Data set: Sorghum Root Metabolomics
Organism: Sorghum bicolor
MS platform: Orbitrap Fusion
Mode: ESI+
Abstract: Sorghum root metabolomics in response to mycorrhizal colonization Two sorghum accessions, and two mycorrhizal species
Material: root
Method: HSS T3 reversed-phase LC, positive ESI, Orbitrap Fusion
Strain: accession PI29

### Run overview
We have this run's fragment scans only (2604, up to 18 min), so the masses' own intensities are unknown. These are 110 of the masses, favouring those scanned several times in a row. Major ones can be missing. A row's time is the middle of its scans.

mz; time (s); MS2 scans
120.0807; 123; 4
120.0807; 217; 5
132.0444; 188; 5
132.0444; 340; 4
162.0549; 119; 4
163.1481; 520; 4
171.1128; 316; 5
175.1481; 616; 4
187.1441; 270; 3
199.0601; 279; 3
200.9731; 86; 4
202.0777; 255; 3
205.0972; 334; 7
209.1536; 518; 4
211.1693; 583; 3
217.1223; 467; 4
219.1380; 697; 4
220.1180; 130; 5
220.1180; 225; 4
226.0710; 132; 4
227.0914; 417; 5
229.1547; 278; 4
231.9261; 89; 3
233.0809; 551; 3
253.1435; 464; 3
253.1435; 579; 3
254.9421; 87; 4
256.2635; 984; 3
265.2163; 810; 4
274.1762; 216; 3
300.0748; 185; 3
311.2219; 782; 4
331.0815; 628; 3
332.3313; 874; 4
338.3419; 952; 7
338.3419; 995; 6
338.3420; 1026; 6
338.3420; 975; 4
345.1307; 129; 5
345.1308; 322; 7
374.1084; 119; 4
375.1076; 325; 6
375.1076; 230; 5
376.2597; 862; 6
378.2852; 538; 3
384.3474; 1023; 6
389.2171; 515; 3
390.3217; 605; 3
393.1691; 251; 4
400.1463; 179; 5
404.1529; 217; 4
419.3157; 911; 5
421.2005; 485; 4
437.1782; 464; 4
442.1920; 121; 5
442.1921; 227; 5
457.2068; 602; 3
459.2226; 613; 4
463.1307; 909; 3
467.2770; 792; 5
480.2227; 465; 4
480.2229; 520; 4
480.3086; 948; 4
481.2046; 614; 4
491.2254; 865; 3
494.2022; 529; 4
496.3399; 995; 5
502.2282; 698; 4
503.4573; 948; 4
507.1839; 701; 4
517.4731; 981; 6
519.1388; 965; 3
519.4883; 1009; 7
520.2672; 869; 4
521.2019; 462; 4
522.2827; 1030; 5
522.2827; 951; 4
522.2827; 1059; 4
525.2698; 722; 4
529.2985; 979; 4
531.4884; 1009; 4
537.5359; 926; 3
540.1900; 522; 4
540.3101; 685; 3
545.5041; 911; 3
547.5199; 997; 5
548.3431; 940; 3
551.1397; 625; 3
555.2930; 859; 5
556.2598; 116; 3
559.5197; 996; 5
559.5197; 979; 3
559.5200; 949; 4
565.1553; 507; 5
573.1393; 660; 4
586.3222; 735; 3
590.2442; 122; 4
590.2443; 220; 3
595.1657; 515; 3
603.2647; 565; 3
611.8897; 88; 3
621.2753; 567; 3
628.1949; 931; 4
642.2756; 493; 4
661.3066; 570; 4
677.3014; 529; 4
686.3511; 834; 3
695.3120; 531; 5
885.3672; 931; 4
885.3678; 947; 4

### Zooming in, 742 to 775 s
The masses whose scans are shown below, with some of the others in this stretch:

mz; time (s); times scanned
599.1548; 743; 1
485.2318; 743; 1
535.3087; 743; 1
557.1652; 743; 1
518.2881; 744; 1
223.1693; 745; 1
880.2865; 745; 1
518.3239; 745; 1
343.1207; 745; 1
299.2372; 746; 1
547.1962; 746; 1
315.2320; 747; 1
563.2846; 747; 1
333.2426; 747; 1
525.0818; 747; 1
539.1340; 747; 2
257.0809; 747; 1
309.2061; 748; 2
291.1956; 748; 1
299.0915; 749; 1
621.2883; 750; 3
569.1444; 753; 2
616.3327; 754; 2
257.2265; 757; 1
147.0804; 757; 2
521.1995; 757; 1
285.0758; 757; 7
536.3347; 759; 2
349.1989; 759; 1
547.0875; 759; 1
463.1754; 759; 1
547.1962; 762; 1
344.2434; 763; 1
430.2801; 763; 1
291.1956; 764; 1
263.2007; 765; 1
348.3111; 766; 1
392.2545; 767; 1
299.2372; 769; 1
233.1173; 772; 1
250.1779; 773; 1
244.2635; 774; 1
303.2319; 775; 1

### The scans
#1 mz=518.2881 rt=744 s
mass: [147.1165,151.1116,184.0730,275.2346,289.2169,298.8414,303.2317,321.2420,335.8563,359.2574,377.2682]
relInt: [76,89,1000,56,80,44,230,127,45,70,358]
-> Ion formula probably C25H45NO8P+. Estimated probability 0.54.
Peak formulas, by exact mass:
  m/z 147.1165 C11H15+
  m/z 151.1116 C10H15O+
  m/z 184.0730 C5H15NO4P+
  m/z 303.2317 C20H31O2+
  m/z 321.2420 C20H33O3+
  m/z 359.2574 C23H35O3+
  m/z 377.2682 C23H37O4+

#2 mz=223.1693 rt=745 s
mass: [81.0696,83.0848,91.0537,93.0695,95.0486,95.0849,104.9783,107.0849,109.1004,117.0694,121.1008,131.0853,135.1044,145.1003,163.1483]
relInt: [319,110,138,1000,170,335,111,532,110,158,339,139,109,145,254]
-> Ion C14H23O2+, likely [M+H]+ of C14H22O2; structure open. Estimated probability 0.82.
Peak formulas, by exact mass:
  m/z 81.0696 C6H9+
  m/z 83.0848 C6H11+
  m/z 91.0537 C7H7+
  m/z 93.0695 C7H9+
  m/z 95.0486 C6H7O+
  m/z 95.0849 C7H11+
  m/z 107.0849 C8H11+
  m/z 109.1004 C8H13+
  m/z 117.0694 C9H9+
  m/z 121.1008 C9H13+
  m/z 145.1003 C11H13+
  m/z 163.1483 C12H19+ (C2H4O2 lost)

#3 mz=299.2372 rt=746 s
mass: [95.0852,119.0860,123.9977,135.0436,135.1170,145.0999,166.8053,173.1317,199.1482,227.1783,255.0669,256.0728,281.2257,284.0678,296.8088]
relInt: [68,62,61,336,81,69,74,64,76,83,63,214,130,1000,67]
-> Ion formula probably C21H31O+. The call may need more than this one scan. Some main peaks are unassigned, so the spectrum may be mixed.

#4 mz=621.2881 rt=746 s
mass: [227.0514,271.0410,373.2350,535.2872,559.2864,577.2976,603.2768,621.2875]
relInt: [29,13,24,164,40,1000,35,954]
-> Ion C30H46NaO12+, likely [M+Na]+ of C30H46O12; structure open. Estimated probability 0.95.
Peak formulas, by exact mass:
  m/z 559.2864 C29H44NaO9+ (CH2O3 lost)
  m/z 577.2976 C29H46NaO10+ (CO2 lost)
  m/z 621.2875 C30H46NaO12+ (precursor)

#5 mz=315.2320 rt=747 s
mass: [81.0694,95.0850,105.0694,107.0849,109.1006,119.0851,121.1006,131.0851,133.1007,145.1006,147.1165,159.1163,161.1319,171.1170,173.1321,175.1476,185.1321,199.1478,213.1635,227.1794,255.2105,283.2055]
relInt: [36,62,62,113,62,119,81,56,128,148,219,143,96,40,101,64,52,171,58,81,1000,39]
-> The ion is C21H31O2+. Estimated probability 1.00.
Peak formulas, by exact mass:
  m/z 95.0850 C7H11+
  m/z 105.0694 C8H9+
  m/z 107.0849 C8H11+
  m/z 109.1006 C8H13+
  m/z 119.0851 C9H11+
  m/z 121.1006 C9H13+
  m/z 131.0851 C10H11+
  m/z 133.1007 C10H13+
  m/z 145.1006 C11H13+
  m/z 147.1165 C11H15+
  m/z 159.1163 C12H15+
  m/z 161.1319 C12H17+
  m/z 173.1321 C13H17+
  m/z 175.1476 C13H19+
  m/z 185.1321 C14H17+
  m/z 199.1478 C15H19+
  m/z 213.1635 C16H21+
  m/z 227.1794 C17H23+ (C4H8O2 lost)
  m/z 255.2105 C19H27+ (C2H4O2 lost)

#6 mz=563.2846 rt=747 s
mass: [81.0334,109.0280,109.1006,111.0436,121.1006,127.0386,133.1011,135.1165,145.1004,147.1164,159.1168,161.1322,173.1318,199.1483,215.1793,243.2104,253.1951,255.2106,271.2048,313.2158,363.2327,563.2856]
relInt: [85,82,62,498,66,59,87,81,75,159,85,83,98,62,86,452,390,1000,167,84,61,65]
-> Ion formula probably C30H43O10+. Estimated probability 0.65.
Peak formulas, by exact mass:
  m/z 81.0334 C5H5O+
  m/z 109.0280 C6H5O2+
  m/z 109.1006 C8H13+
  m/z 111.0436 C6H7O2+
  m/z 121.1006 C9H13+
  m/z 127.0386 C6H7O3+
  m/z 133.1011 C10H13+
  m/z 135.1165 C10H15+
  m/z 145.1004 C11H13+
  m/z 147.1164 C11H15+
  m/z 159.1168 C12H15+
  m/z 161.1322 C12H17+
  m/z 173.1318 C13H17+
  m/z 199.1483 C15H19+
  m/z 215.1793 C16H23+
  m/z 243.2104 C18H27+
  m/z 253.1951 C19H25+
  m/z 255.2106 C19H27+
  m/z 271.2048 C19H27O+
  m/z 313.2158 C21H29O2+
  m/z 563.2856 C30H43O10+ (precursor)

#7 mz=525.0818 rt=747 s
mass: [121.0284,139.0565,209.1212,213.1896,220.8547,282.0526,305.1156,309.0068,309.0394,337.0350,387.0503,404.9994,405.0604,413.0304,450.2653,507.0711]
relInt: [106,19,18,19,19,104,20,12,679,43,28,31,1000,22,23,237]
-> Ion C29H17O10+, likely [M+H]+ of C29H16O10; structure open.

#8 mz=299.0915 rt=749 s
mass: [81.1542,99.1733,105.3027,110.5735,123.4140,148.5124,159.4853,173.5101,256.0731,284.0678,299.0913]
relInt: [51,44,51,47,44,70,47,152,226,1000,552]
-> Ion C17H15O5+, likely [M+H]+ of C17H14O5; structure open. Estimated probability 0.86. Class: Flavonoids.
Peak formulas, by exact mass:
  m/z 256.0731 C15H12O4+•
  m/z 284.0678 C16H12O5+•
  m/z 299.0913 C17H15O5+ (precursor)
Possible structures for C17H14O5 [M+H]+ (probability):
  Apigenin dimethyl ether, COc1ccc(-c2cc(=O)c3c(O)cc(OC)cc3o2)cc1 (0.12)
  something else (0.88)

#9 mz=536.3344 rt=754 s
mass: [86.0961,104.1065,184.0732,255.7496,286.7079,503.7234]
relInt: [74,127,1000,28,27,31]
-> Ion C26H51NO8P+, likely [M+H]+ of C26H50NO8P; structure open. Estimated probability 0.87. Class: Glycerophospholipids.
Peak formulas, by exact mass:
  m/z 86.0961 C5H12N+
  m/z 104.1065 C5H14NO+
  m/z 184.0732 C5H15NO4P+

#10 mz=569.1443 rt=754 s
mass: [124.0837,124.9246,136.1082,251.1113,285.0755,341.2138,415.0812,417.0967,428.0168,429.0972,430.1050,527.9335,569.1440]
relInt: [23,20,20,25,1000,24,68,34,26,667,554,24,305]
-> Ion formula probably C32H25O10+.

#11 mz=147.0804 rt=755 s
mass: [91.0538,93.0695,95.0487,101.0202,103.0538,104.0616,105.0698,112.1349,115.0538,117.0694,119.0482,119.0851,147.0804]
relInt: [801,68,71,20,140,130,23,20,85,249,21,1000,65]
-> Tentatively 2,4,6-trimethylbenzoic acid, Cc1cc(C)c(C(=O)O)c(C)c1 (C10H12O2, [M+H-H2O]+). Estimated probability 0.53.
Peak formulas, by exact mass:
  m/z 91.0538 C7H7+ (C3H4O lost)
  m/z 93.0695 C7H9+ (C3H2O lost)
  m/z 95.0487 C6H7O+ (C4H4 lost)
  m/z 103.0538 C8H7+ (C2H4O lost)
  m/z 104.0616 C8H8+•
  m/z 115.0538 C9H7+ (CH4O lost)
  m/z 117.0694 C9H9+ (CH2O lost)
  m/z 119.0851 C9H11+ (CO lost)
  m/z 147.0804 C10H11O+ (precursor)
Possible structures for C10H12O2 [M+H-H2O]+ (probability):
  2,4,6-trimethylbenzoic acid, Cc1cc(C)c(C(=O)O)c(C)c1 (0.53)
  something else (0.47)

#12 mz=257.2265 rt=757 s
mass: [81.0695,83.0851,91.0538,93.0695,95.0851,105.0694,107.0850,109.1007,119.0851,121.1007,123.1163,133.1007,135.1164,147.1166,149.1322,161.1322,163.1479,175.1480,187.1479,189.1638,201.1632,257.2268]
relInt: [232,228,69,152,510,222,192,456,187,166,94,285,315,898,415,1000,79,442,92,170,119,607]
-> The ion is C19H29+. Estimated probability 1.00.
Peak formulas, by exact mass:
  m/z 81.0695 C6H9+
  m/z 83.0851 C6H11+
  m/z 91.0538 C7H7+
  m/z 93.0695 C7H9+
  m/z 95.0851 C7H11+
  m/z 105.0694 C8H9+
  m/z 107.0850 C8H11+
  m/z 109.1007 C8H13+
  m/z 119.0851 C9H11+
  m/z 121.1007 C9H13+
  m/z 123.1163 C9H15+
  m/z 133.1007 C10H13+
  m/z 135.1164 C10H15+
  m/z 147.1166 C11H15+
  m/z 149.1322 C11H17+
  m/z 161.1322 C12H17+ (C7H12 lost)
  m/z 163.1479 C12H19+ (C7H10 lost)
  m/z 175.1480 C13H19+ (C6H10 lost)
  m/z 187.1479 C14H19+ (C5H10 lost)
  m/z 189.1638 C14H21+ (C5H8 lost)
  m/z 201.1632 C15H21+ (C4H8 lost)
  m/z 257.2268 C19H29+ (precursor)
Possible structures (probability):
  Androstane-3,17-diol, CC12CCC3C(CCC4CC(O)CCC43C)C1CCC2O as [M+H-2H2O]+ (0.08)
  CC12CCCC1C1CC=C3CC(O)CCC3(C)C1CC2 as [M+H-H2O]+ (0.08)
  CC12CCCC=C1CCC1C2CCC2(C)C(O)CCC12 as [M+H-H2O]+ (0.08)
  something else (0.76)

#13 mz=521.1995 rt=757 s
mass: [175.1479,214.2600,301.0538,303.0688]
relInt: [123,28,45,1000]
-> Ion formula probably C24H34NaO11+. Another ion of the same compound would help confirm this.

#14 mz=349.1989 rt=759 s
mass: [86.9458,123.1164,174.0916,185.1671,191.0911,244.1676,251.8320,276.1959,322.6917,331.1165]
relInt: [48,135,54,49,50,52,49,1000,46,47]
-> The ion is C18H30NaO5+. Another ion of the same compound would help confirm this.

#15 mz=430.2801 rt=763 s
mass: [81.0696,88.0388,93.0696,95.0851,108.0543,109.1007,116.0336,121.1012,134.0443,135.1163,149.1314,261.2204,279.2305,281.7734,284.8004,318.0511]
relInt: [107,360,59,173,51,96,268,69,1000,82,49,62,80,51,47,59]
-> Tentatively 2-(17-carboxyheptadecanoylamino)butanedioic acid, O=C(O)CCCCCCCCCCCCCCCCC(=O)NC(CC(=O)O)C(=O)O or a related isomer (C22H39NO7, [M+H]+). Estimated probability 0.50. Class: Carboxylic acids and derivatives.
Peak formulas, by exact mass:
  m/z 81.0696 C6H9+
  m/z 88.0388 C3H6NO2+
  m/z 93.0696 C7H9+
  m/z 95.0851 C7H11+
  m/z 109.1007 C8H13+
  m/z 116.0336 C4H6NO3+
  m/z 121.1012 C9H13+
  m/z 134.0443 C4H8NO4+
  m/z 135.1163 C10H15+
  m/z 149.1314 C11H17+
  m/z 261.2204 C18H29O+
  m/z 279.2305 C18H31O2+
Possible structures for C22H39NO7 [M+H]+ (probability):
  2-(17-carboxyheptadecanoylamino)butanedioic acid, O=C(O)CCCCCCCCCCCCCCCCC(=O)NC(CC(=O)O)C(=O)O (0.10)
  O=C(O)CC(NC(=O)CCCCCCCC1OC1CCCCCCCCO)C(=O)O (in silico) (0.04)
  something else (0.86)

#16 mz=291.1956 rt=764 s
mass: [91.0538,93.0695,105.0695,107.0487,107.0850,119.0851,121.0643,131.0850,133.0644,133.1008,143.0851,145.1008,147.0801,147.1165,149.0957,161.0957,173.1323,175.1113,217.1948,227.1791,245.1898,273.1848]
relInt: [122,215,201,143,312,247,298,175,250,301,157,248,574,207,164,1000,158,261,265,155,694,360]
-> The ion is C18H27O3+. Estimated probability 1.00.
Peak formulas, by exact mass:
  m/z 91.0538 C7H7+
  m/z 93.0695 C7H9+
  m/z 105.0695 C8H9+
  m/z 107.0487 C7H7O+
  m/z 107.0850 C8H11+
  m/z 119.0851 C9H11+
  m/z 121.0643 C8H9O+
  m/z 131.0850 C10H11+
  m/z 133.0644 C9H9O+
  m/z 133.1008 C10H13+
  m/z 143.0851 C11H11+
  m/z 145.1008 C11H13+
  m/z 147.0801 C10H11O+
  m/z 147.1165 C11H15+
  m/z 149.0957 C10H13O+
  m/z 161.0957 C11H13O+
  m/z 173.1323 C13H17+
  m/z 175.1113 C12H15O+
  m/z 217.1948 C16H25+ (C2H2O3 lost)
  m/z 227.1791 C17H23+ (CH2O2 + H2O lost)
  m/z 245.1898 C17H25O+ (CH2O2 lost)
  m/z 273.1848 C18H25O2+ (H2O lost)
Possible structures (probability):
  CCC=CC=C1C(=O)C=CC1CCCCCCCC(=O)O as [M+H]+ (0.09)
  16-J1-PhytoP, CCC(O)C=CC1C(=O)C=CC1CCCCCCCC(=O)O as [M+H-H2O]+ (0.04)
  something else (0.87)

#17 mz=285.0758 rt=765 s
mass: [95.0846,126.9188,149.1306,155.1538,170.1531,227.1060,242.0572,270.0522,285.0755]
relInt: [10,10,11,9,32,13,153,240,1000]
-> Tentatively Acacetin, COc1ccc(-c2cc(=O)c3c(O)cc(O)cc3o2)cc1 or a related isomer (C16H12O5, [M+H]+). Estimated probability 0.52.
Peak formulas, by exact mass:
  m/z 242.0572 C14H10O4+•
  m/z 270.0522 C15H10O5+•
  m/z 285.0755 C16H13O5+ (precursor)
Possible structures for C16H12O5 [M+H]+ (probability):
  Acacetin, COc1ccc(-c2cc(=O)c3c(O)cc(O)cc3o2)cc1 (0.20)
  Genkwanin, COc1cc(O)c2c(=O)cc(-c3ccc(O)cc3)oc2c1 (0.08)
  something else (0.72)

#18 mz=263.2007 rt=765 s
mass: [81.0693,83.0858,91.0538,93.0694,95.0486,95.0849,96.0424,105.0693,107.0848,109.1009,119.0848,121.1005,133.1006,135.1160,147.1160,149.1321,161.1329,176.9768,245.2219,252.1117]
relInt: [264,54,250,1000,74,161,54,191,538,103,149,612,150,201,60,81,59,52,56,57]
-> A weak lead: FA 17:3;O, C17H28O3, [M+H-H2O]+. Estimated probability 0.54.
Peak formulas, by exact mass:
  m/z 81.0693 C6H9+
  m/z 83.0858 C6H11+
  m/z 91.0538 C7H7+
  m/z 93.0694 C7H9+
  m/z 95.0486 C6H7O+
  m/z 95.0849 C7H11+
  m/z 105.0693 C8H9+
  m/z 107.0848 C8H11+
  m/z 109.1009 C8H13+
  m/z 119.0848 C9H11+
  m/z 121.1005 C9H13+
  m/z 133.1006 C10H13+
  m/z 135.1160 C10H15+
  m/z 147.1160 C11H15+
  m/z 149.1321 C11H17+
  m/z 161.1329 C12H17+

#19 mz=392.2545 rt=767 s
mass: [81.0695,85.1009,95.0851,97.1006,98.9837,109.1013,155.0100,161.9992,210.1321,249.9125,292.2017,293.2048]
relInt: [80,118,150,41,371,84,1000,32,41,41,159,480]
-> The ion is C21H34N3O4+. This scan alone may not settle the call.

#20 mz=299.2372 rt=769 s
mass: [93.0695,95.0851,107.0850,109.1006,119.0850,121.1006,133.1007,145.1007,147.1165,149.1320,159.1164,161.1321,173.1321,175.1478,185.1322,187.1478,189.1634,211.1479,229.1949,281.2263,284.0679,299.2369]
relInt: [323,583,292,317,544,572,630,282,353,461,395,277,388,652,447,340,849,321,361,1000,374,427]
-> The ion is C21H31O+. Estimated probability 1.00.
Peak formulas, by exact mass:
  m/z 93.0695 C7H9+
  m/z 95.0851 C7H11+
  m/z 107.0850 C8H11+
  m/z 109.1006 C8H13+
  m/z 119.0850 C9H11+
  m/z 121.1006 C9H13+
  m/z 133.1007 C10H13+
  m/z 145.1007 C11H13+
  m/z 147.1165 C11H15+
  m/z 149.1320 C11H17+
  m/z 159.1164 C12H15+
  m/z 161.1321 C12H17+
  m/z 173.1321 C13H17+
  m/z 175.1478 C13H19+
  m/z 185.1322 C14H17+
  m/z 187.1478 C14H19+
  m/z 189.1634 C14H21+
  m/z 211.1479 C16H19+ (C5H12O lost)
  m/z 229.1949 C17H25+ (C4H6O lost)
  m/z 281.2263 C21H29+ (H2O lost)
  m/z 299.2369 C21H31O+ (precursor)

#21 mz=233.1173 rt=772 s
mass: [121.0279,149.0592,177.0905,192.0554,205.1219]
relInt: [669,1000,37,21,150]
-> The ion is C14H17O3+. Estimated probability 1.00. Class: Organooxygen compounds.
Peak formulas, by exact mass:
  m/z 121.0279 C7H5O2+
  m/z 149.0592 C9H9O2+ (C5H8O lost)
  m/z 205.1219 C13H17O2+ (CO lost)

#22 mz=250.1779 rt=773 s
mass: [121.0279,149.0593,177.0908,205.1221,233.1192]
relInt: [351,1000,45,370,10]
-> The ion is C13H25NNaO2+. Another ion of the same compound would help confirm this. Some main peaks are unassigned, so the spectrum may be mixed.

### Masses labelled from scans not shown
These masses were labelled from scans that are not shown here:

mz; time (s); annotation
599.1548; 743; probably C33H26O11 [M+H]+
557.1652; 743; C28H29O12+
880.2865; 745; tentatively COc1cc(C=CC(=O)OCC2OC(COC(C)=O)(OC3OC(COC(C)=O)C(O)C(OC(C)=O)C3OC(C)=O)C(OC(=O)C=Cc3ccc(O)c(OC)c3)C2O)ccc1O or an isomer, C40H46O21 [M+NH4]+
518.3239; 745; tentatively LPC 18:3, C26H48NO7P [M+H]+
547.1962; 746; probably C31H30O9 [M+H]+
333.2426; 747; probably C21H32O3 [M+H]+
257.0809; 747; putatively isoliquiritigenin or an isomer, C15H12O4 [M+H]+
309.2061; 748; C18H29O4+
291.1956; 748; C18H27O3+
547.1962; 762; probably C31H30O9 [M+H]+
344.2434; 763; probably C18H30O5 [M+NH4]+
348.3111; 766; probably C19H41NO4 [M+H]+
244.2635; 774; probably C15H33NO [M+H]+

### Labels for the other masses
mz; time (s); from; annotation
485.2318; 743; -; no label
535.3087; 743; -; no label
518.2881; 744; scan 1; tentatively C25H45NO8P+
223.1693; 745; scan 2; probably C14H22O2 [M+H]+
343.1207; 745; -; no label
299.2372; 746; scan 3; tentatively C21H31O+ (the spectrum may be mixed)
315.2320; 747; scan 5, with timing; probably [M+H-H2O]+ of the molecule that gives 333.2426 (C21H32O3)
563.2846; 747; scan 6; tentatively C30H43O10+
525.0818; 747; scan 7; probably C29H16O10 [M+H]+
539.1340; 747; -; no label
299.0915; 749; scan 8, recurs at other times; probably C17H14O5 [M+H]+ (perhaps background, or a peak's tail)
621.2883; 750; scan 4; probably C30H46O12 [M+Na]+
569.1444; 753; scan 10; tentatively C32H25O10+
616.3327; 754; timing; probably [M+NH4]+ of the molecule that gives 621.2883 (C30H46O12)
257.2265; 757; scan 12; C19H29+
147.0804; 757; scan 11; tentatively 2,4,6-trimethylbenzoic acid, C10H12O2 [M+H-H2O]+
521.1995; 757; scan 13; tentatively C24H34NaO11+
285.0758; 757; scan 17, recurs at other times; tentatively Acacetin or an isomer, C16H12O5 [M+H]+ (perhaps background, or a peak's tail)
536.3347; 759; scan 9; probably C26H50NO8P [M+H]+
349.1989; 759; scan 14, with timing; probably [M+Na]+ of the molecule that gives 344.2434 (C18H30O5)
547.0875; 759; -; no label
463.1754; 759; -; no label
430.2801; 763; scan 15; tentatively 2-(17-carboxyheptadecanoylamino)butanedioic acid or an isomer, C22H39NO7 [M+H]+
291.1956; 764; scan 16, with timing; probably [M+H-2H2O]+ of the molecule that gives 344.2434 (C18H30O5)
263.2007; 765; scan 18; tentatively FA 17:3;O, C17H28O3 [M+H-H2O]+
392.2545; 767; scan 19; probably C21H34N3O4+
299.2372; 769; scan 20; C21H31O+
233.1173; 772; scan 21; C14H17O3+
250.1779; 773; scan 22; probably C13H25NNaO2+ (the spectrum may be mixed)
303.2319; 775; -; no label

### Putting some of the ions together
- At 747 s, 2 masses probably come from one molecule, C21H32O3: 333.2426 [M+H]+ and 315.2320 [M+H-H2O]+.
- At 750 s, 2 masses probably come from one molecule, C30H46O12: 621.2883 [M+Na]+ and 616.3327 [M+NH4]+.
- At 763 s, 3 masses probably come from one molecule, C18H30O5: 344.2434 [M+NH4]+, 349.1989 [M+Na]+ and 291.1956 [M+H-2H2O]+.